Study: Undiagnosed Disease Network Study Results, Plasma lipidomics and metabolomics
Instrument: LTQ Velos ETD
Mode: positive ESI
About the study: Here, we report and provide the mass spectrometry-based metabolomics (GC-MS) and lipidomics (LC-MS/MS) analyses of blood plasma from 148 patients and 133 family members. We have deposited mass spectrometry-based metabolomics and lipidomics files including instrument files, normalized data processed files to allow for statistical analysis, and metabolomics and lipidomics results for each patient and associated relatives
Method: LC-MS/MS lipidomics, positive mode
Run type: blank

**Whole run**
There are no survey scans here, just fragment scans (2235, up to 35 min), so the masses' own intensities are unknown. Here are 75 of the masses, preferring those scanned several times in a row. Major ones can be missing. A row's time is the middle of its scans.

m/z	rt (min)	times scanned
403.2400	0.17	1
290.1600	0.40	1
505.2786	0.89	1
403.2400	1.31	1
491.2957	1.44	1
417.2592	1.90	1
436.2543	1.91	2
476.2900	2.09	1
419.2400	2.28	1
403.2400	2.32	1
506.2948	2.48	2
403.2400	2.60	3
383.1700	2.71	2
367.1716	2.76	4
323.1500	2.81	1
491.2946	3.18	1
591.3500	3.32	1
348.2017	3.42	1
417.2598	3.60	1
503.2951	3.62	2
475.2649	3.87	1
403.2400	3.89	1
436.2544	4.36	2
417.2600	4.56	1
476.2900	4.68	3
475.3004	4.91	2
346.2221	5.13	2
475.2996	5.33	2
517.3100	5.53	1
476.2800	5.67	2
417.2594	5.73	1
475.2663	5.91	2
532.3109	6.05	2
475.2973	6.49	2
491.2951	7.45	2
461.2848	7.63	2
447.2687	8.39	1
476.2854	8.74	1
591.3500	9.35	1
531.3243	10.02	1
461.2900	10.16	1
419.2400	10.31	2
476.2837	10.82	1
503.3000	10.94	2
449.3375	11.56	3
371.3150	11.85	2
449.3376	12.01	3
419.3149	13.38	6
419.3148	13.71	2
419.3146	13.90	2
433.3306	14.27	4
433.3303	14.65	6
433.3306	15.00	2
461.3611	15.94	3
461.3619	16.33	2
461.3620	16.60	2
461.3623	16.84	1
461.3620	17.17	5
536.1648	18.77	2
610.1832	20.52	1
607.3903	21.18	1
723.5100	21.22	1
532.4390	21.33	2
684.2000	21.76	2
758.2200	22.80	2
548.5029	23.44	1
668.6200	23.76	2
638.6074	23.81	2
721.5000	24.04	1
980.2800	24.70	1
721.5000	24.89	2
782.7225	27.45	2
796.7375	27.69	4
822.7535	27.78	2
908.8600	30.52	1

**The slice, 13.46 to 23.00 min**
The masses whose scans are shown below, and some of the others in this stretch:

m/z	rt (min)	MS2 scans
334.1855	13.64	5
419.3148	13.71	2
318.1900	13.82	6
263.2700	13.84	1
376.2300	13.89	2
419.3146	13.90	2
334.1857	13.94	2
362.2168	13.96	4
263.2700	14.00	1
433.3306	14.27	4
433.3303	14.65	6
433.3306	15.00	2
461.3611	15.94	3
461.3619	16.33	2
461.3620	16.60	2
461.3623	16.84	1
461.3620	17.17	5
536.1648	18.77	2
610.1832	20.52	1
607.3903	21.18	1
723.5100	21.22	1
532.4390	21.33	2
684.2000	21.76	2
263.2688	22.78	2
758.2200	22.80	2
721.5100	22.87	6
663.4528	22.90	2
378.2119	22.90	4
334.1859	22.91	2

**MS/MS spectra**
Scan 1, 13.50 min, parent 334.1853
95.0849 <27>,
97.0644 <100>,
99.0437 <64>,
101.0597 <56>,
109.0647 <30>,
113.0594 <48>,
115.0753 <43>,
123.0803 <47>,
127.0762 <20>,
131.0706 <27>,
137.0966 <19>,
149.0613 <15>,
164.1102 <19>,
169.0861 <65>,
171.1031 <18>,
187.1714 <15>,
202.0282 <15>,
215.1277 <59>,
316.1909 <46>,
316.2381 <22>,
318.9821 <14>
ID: Tentative composition C15H28NO7+. The call may need more than this one scan.
Annotated peaks: m/z 215.1277 C11H19O4+ (C4H9NO3 lost); m/z 171.1031 C12H13N+•; m/z 169.0861 C9H13O3+ (C6H15NO4 lost); m/z 137.0966 C9H13O+ (C6H15NO6 lost); m/z 131.0706 C6H11O3+; m/z 127.0762 C7H11O2+; m/z 123.0803 C8H11O+; m/z 115.0753 C6H11O2+; m/z 113.0594 C6H9O2+; m/z 109.0647 C7H9O+; m/z 101.0597 C5H9O2+; m/z 99.0437 C5H7O2+; m/z 97.0644 C6H9O+; m/z 95.0849 C7H11+

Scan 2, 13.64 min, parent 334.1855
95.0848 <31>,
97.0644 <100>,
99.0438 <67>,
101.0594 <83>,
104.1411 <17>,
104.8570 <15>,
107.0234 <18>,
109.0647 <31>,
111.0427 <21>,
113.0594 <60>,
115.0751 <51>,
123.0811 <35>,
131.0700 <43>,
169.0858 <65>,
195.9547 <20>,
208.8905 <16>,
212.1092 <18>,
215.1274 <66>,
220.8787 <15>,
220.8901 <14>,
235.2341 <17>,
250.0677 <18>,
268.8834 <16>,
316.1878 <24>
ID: Tentative composition C15H28NO7+. The call may need more than this one scan.
Annotated peaks: m/z 215.1274 C11H19O4+ (C4H9NO3 lost); m/z 169.0858 C9H13O3+ (C6H15NO4 lost); m/z 131.0700 C6H11O3+; m/z 123.0811 C8H11O+; m/z 115.0751 C6H11O2+; m/z 113.0594 C6H9O2+; m/z 109.0647 C7H9O+; m/z 101.0594 C5H9O2+; m/z 99.0438 C5H7O2+; m/z 97.0644 C6H9O+; m/z 95.0848 C7H11+

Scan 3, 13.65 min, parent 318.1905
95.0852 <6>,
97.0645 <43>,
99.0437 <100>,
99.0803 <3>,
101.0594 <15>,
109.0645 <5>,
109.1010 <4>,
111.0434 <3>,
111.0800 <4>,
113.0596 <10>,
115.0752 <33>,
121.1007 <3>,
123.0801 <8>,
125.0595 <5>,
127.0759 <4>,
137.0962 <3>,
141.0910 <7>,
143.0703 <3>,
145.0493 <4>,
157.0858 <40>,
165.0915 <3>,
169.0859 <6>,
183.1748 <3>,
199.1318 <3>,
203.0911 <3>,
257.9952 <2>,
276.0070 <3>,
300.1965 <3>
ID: Likely formula C15H24O6 ([M+NH4]+, ion C15H28NO6+).
Possible structures for C15H24O6 [M+NH4]+ (probability): 11% CC=COC1C(C2COC(C)(C)O2)OC2OC(C)(C)OC21; 89% something else
Annotated peaks: m/z 169.0859 C9H13O3+ (C6H15NO3 lost); m/z 157.0858 C8H13O3+ (C7H15NO3 lost); m/z 145.0493 C6H9O4+ (C9H19NO2 lost); m/z 141.0910 C8H13O2+ (C7H15NO4 lost); m/z 125.0595 C7H9O2+ (C8H19NO4 lost); m/z 123.0801 C8H11O+ (C7H17NO5 lost); m/z 115.0752 C6H11O2+; m/z 113.0596 C6H9O2+; m/z 109.0645 C7H9O+; m/z 101.0594 C5H9O2+; m/z 99.0437 C5H7O2+; m/z 97.0645 C6H9O+; m/z 95.0852 C7H11+

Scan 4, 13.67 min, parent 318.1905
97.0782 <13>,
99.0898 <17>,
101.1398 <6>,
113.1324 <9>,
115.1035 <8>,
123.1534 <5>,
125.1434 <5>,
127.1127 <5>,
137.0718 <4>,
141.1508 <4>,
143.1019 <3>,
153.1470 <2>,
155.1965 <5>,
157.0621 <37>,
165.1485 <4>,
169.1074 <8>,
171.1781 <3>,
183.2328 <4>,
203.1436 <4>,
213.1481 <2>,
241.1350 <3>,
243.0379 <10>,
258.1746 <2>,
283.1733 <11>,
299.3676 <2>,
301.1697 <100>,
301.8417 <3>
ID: Composition C15H28NO6+; not identified further. This scan alone may not settle the call. Much of the strong signal is not assigned to this ion.

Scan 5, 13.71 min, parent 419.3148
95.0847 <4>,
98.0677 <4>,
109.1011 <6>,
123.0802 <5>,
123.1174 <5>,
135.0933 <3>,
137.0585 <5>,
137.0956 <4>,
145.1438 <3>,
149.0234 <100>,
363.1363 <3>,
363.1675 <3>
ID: [M+H]+ of C26H42O4; a weak lead is Diisononyl phthalate, CC(C)CCCCCCOC(=O)c1ccccc1C(=O)OCCCCCCC(C)C or something close to it. Likely class: Benzene and substituted derivatives.
Annotated peaks: m/z 149.0234 C8H5O3+; m/z 137.0956 C9H13O+; m/z 137.0585 C8H9O2+; m/z 123.1174 C9H15+; m/z 123.0802 C8H11O+; m/z 109.1011 C8H13+; m/z 95.0847 C7H11+

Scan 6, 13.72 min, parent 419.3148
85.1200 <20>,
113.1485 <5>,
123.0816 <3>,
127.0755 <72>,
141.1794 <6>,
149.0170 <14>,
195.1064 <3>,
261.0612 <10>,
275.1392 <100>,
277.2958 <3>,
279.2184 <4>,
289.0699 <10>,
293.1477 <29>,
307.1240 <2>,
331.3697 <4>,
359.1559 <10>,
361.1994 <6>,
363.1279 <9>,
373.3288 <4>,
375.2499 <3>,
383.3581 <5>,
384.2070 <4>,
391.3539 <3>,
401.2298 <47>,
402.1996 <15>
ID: Composition C26H43O4+; not identified further. This scan alone may not settle the call. Much of the strong signal is not assigned to this ion.

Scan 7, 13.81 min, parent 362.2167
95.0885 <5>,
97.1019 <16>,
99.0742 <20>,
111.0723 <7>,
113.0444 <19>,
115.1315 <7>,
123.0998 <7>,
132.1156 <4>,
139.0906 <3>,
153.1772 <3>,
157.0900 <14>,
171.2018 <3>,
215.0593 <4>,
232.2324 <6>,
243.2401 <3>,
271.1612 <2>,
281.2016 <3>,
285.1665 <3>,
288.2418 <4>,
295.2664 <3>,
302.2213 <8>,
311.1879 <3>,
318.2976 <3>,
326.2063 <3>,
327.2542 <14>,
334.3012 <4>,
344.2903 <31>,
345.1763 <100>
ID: Composition C17H32NO7+; not identified further. This scan alone may not settle the call.

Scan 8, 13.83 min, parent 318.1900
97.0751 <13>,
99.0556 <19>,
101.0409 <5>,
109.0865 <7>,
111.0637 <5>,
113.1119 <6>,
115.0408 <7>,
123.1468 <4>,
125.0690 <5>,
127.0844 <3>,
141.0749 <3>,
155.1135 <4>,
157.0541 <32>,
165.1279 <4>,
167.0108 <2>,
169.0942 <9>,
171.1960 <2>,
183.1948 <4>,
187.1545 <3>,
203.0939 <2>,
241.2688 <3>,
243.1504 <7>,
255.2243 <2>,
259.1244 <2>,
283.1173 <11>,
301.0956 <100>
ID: Composition C15H28NO6+; not identified further. This scan alone may not settle the call. Much of the strong signal is not assigned to this ion.

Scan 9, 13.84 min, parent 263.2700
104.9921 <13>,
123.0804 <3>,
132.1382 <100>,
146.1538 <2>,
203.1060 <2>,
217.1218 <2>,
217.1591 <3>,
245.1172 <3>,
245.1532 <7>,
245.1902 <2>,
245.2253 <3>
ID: Tentative composition C14H35N2O2+.
Annotated peaks: m/z 132.1382 C7H18NO+ (C7H17NO lost)

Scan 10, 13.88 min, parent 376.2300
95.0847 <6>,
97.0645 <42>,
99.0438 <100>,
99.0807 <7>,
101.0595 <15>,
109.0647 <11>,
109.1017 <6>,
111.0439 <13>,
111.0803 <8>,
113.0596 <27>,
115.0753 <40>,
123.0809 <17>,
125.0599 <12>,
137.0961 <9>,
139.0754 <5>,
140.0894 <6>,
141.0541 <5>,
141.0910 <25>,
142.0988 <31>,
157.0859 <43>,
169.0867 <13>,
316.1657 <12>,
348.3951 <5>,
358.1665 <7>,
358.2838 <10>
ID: Tentative formulas, best first: C16H35NNaO7+ 0.78; C18H34NO7+ 0.21. The first would be C16H35NO7 as [M+Na]+. Under C16H35NNaO7+: assigned ions: 169.0867 C9H13O3+, 157.0859 C8H13O3+, 141.0910 C8H13O2+, 141.0541 C7H9O3+, 139.0754 C8H11O2+, 137.0961 C9H13O+, 125.0599 C7H9O2+, 123.0809 C8H11O+, 115.0753 C6H11O2+, 113.0596 C6H9O2+, 111.0803 C7H11O+, 111.0439 C6H7O2+, 109.1017 C8H13+, 109.0647 C7H9O+, 101.0595 C5H9O2+, 99.0807 C6H11O+, 99.0438 C5H7O2+, 97.0645 C6H9O+, 95.0847 C7H11+. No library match.

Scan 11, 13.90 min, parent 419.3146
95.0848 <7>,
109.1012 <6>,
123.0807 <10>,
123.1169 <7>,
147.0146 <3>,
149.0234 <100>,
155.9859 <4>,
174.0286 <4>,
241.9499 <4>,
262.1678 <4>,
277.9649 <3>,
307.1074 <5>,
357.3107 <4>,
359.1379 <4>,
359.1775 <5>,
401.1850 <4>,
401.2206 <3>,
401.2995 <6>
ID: Likely formula C26H42O4 ([M+H]+, ion C26H43O4+). This scan alone may not settle the call.
Possible structures for C26H42O4 [M+H]+ (probability): 5% 2-(16-methylheptadecoxycarbonyl)benzoic acid, CC(C)CCCCCCCCCCCCCCCOC(=O)c1ccccc1C(=O)O; 4% CCCCCC=CC=CCOC(=O)C(CCC)C(=O)OCC=CC=CCCCCC; 4% Diisononyl phthalate, CC(C)CCCCCCOC(=O)c1ccccc1C(=O)OCCCCCCC(C)C; 3% 2-octadecoxycarbonylbenzoic acid, CCCCCCCCCCCCCCCCCCOC(=O)c1ccccc1C(=O)O; 84% something else
Annotated peaks: m/z 149.0234 C8H5O3+; m/z 123.1169 C9H15+; m/z 123.0807 C8H11O+; m/z 109.1012 C8H13+; m/z 95.0848 C7H11+

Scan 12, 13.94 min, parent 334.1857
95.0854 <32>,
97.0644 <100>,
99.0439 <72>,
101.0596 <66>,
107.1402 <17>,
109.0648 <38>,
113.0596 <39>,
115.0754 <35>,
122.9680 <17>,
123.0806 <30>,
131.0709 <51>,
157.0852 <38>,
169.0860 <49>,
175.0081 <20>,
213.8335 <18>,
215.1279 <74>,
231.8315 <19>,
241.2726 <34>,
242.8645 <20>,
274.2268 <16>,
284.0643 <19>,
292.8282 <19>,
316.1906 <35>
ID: Tentative composition C15H28NO7+. The call may need more than this one scan.
Annotated peaks: m/z 215.1279 C11H19O4+ (C4H9NO3 lost); m/z 169.0860 C9H13O3+ (C6H15NO4 lost); m/z 157.0852 C8H13O3+ (C7H15NO4 lost); m/z 131.0709 C6H11O3+; m/z 123.0806 C8H11O+; m/z 115.0754 C6H11O2+; m/z 113.0596 C6H9O2+; m/z 109.0648 C7H9O+; m/z 101.0596 C5H9O2+; m/z 99.0439 C5H7O2+; m/z 97.0644 C6H9O+; m/z 95.0854 C7H11+

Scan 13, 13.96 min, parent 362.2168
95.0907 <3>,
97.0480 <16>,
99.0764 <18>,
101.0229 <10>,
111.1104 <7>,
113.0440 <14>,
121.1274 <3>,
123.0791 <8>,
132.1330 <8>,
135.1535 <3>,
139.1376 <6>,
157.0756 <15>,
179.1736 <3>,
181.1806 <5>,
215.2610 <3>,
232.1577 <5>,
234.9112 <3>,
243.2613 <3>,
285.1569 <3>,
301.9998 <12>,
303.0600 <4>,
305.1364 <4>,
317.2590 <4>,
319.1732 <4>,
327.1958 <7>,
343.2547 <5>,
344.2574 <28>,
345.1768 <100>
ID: Composition C17H32NO7+; not identified further. This scan alone may not settle the call.

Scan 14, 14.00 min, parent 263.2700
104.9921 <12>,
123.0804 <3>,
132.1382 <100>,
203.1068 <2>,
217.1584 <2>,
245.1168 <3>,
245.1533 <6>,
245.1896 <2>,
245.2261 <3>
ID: Tentative composition C14H35N2O2+.
Annotated peaks: m/z 132.1382 C7H18NO+ (C7H17NO lost)

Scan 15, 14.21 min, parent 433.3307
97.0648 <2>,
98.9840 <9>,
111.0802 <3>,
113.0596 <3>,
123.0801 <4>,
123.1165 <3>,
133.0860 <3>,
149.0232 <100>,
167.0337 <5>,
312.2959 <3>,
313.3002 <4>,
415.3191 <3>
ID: Tentative composition C27H45O4+.
Annotated peaks: m/z 167.0337 C8H7O4+; m/z 149.0232 C8H5O3+

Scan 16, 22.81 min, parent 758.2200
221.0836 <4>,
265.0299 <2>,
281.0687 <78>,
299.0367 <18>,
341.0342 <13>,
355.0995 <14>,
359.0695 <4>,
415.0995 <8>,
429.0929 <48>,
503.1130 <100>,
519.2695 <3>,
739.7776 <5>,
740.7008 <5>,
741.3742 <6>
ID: Likely siloxane background ion. This scan alone may not settle the call.

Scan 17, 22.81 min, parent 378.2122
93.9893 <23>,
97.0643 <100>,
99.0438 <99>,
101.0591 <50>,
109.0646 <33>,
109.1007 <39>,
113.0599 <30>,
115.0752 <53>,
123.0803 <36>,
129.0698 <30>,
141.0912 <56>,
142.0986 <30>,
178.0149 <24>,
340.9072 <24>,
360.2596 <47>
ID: Tentative composition C17H32NO8+. This scan alone may not settle the call.
Annotated peaks: m/z 141.0912 C8H13O2+; m/z 129.0698 C10H9+; m/z 123.0803 C8H11O+; m/z 115.0752 C6H11O2+; m/z 113.0599 C6H9O2+; m/z 109.1007 C8H13+; m/z 109.0646 C7H9O+; m/z 101.0591 C5H9O2+; m/z 99.0438 C5H7O2+; m/z 97.0643 C6H9O+

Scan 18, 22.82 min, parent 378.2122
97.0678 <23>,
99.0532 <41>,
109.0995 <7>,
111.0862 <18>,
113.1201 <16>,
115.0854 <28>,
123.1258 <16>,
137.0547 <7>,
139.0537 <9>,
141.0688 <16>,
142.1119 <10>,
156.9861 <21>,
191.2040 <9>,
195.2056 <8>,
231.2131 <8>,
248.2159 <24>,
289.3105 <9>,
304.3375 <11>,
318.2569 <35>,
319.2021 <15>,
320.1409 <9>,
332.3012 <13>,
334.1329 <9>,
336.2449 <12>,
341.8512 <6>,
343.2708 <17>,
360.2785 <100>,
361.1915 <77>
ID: Tentative composition C17H32NO8+. This scan alone may not settle the call.

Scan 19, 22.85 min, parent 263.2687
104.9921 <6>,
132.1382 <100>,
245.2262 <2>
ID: Tentative composition C14H35N2O2+.
Annotated peaks: m/z 132.1382 C7H18NO+ (C7H17NO lost)

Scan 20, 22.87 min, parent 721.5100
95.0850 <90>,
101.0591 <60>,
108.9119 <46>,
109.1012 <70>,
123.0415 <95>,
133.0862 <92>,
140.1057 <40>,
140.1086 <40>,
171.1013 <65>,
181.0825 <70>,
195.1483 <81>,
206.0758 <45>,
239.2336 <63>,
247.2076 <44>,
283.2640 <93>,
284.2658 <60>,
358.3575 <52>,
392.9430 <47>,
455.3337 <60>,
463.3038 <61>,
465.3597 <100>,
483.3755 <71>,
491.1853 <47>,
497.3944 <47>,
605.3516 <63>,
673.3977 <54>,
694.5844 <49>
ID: Tentatively the lipid PS O-31:2 (C37H70NO9P, [M+NH4]+).
Annotated peaks: m/z 483.3755 C27H51N2O5+; m/z 465.3597 C28H49O5+; m/z 283.2640 C18H35O2+; m/z 195.1483 C11H19N2O+; m/z 181.0825 C5H13N2O5+; m/z 171.1013 C9H15O3+; m/z 140.1057 C8H14NO+; m/z 109.1012 C8H13+; m/z 101.0591 C5H9O2+; m/z 95.0850 C7H11+

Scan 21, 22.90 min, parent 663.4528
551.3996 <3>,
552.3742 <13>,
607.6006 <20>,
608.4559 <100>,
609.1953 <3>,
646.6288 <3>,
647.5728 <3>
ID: Composition C42H64O4P+; not identified further. This scan alone may not settle the call. Much of the strong signal is not assigned to this ion.

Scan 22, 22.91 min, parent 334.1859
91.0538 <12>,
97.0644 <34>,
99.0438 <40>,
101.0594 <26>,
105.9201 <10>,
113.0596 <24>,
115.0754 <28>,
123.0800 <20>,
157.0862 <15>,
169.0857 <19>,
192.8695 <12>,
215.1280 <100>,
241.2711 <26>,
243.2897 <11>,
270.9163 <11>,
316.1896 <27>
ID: Tentative formulas, best first: C15H28NO7+ 0.63. Under C15H28NO7+: assigned ions: 215.1280 C11H19O4+, 169.0857 C9H13O3+, 157.0862 C8H13O3+, 123.0800 C8H11O+, 115.0754 C6H11O2+, 113.0596 C6H9O2+, 101.0594 C5H9O2+, 99.0438 C5H7O2+, 97.0644 C6H9O+, 91.0538 C7H7+. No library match.

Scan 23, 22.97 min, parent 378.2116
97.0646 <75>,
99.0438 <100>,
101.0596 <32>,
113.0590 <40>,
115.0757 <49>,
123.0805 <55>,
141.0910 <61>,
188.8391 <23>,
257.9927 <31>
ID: Tentative composition C17H32NO8+. The call may need more than this one scan.
Annotated peaks: m/z 141.0910 C8H13O2+; m/z 123.0805 C8H11O+; m/z 115.0757 C6H11O2+; m/z 113.0590 C6H9O2+; m/z 101.0596 C5H9O2+; m/z 99.0438 C5H7O2+; m/z 97.0646 C6H9O+

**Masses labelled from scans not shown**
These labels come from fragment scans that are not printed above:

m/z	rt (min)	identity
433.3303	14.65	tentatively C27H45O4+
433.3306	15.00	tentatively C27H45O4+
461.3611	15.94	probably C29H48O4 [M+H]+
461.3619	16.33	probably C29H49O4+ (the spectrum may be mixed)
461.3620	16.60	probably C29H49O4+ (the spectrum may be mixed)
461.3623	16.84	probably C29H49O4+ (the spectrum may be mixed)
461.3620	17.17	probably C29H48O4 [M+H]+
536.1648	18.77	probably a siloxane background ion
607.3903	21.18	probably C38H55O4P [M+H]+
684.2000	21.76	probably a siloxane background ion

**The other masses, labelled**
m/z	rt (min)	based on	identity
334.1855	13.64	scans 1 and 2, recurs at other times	tentatively C15H28NO7+ (perhaps background, or a peak's tail)
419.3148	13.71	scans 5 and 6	tentatively Diisononyl phthalate or an isomer, C26H42O4 [M+H]+, usually a lab contaminant
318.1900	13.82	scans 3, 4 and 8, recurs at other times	probably C15H24O6 [M+NH4]+ (perhaps background, or a peak's tail)
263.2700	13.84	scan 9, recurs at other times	tentatively C14H35N2O2+ (perhaps background, or a peak's tail)
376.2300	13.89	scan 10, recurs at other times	unassigned (perhaps background, or a peak's tail)
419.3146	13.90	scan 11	probably C26H42O4 [M+H]+
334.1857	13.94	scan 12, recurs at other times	tentatively C15H28NO7+ (perhaps background, or a peak's tail)
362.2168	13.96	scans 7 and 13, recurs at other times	probably C17H32NO7+ (perhaps background, or a peak's tail)
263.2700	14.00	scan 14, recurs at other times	tentatively C14H35N2O2+ (perhaps background, or a peak's tail)
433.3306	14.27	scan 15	tentatively C27H45O4+
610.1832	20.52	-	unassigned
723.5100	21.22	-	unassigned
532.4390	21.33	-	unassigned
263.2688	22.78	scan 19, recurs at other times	tentatively C14H35N2O2+ (perhaps background, or a peak's tail)
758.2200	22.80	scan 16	probably a siloxane background ion
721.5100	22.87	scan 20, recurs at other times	tentatively PS O-31:2, C37H70NO9P [M+NH4]+ (perhaps background, or a peak's tail)
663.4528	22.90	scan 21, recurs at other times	probably C42H64O4P+ (the spectrum may be mixed) (perhaps background, or a peak's tail)
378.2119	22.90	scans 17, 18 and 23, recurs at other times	tentatively C17H32NO8+ (perhaps background, or a peak's tail)
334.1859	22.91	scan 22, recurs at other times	unassigned (perhaps background, or a peak's tail)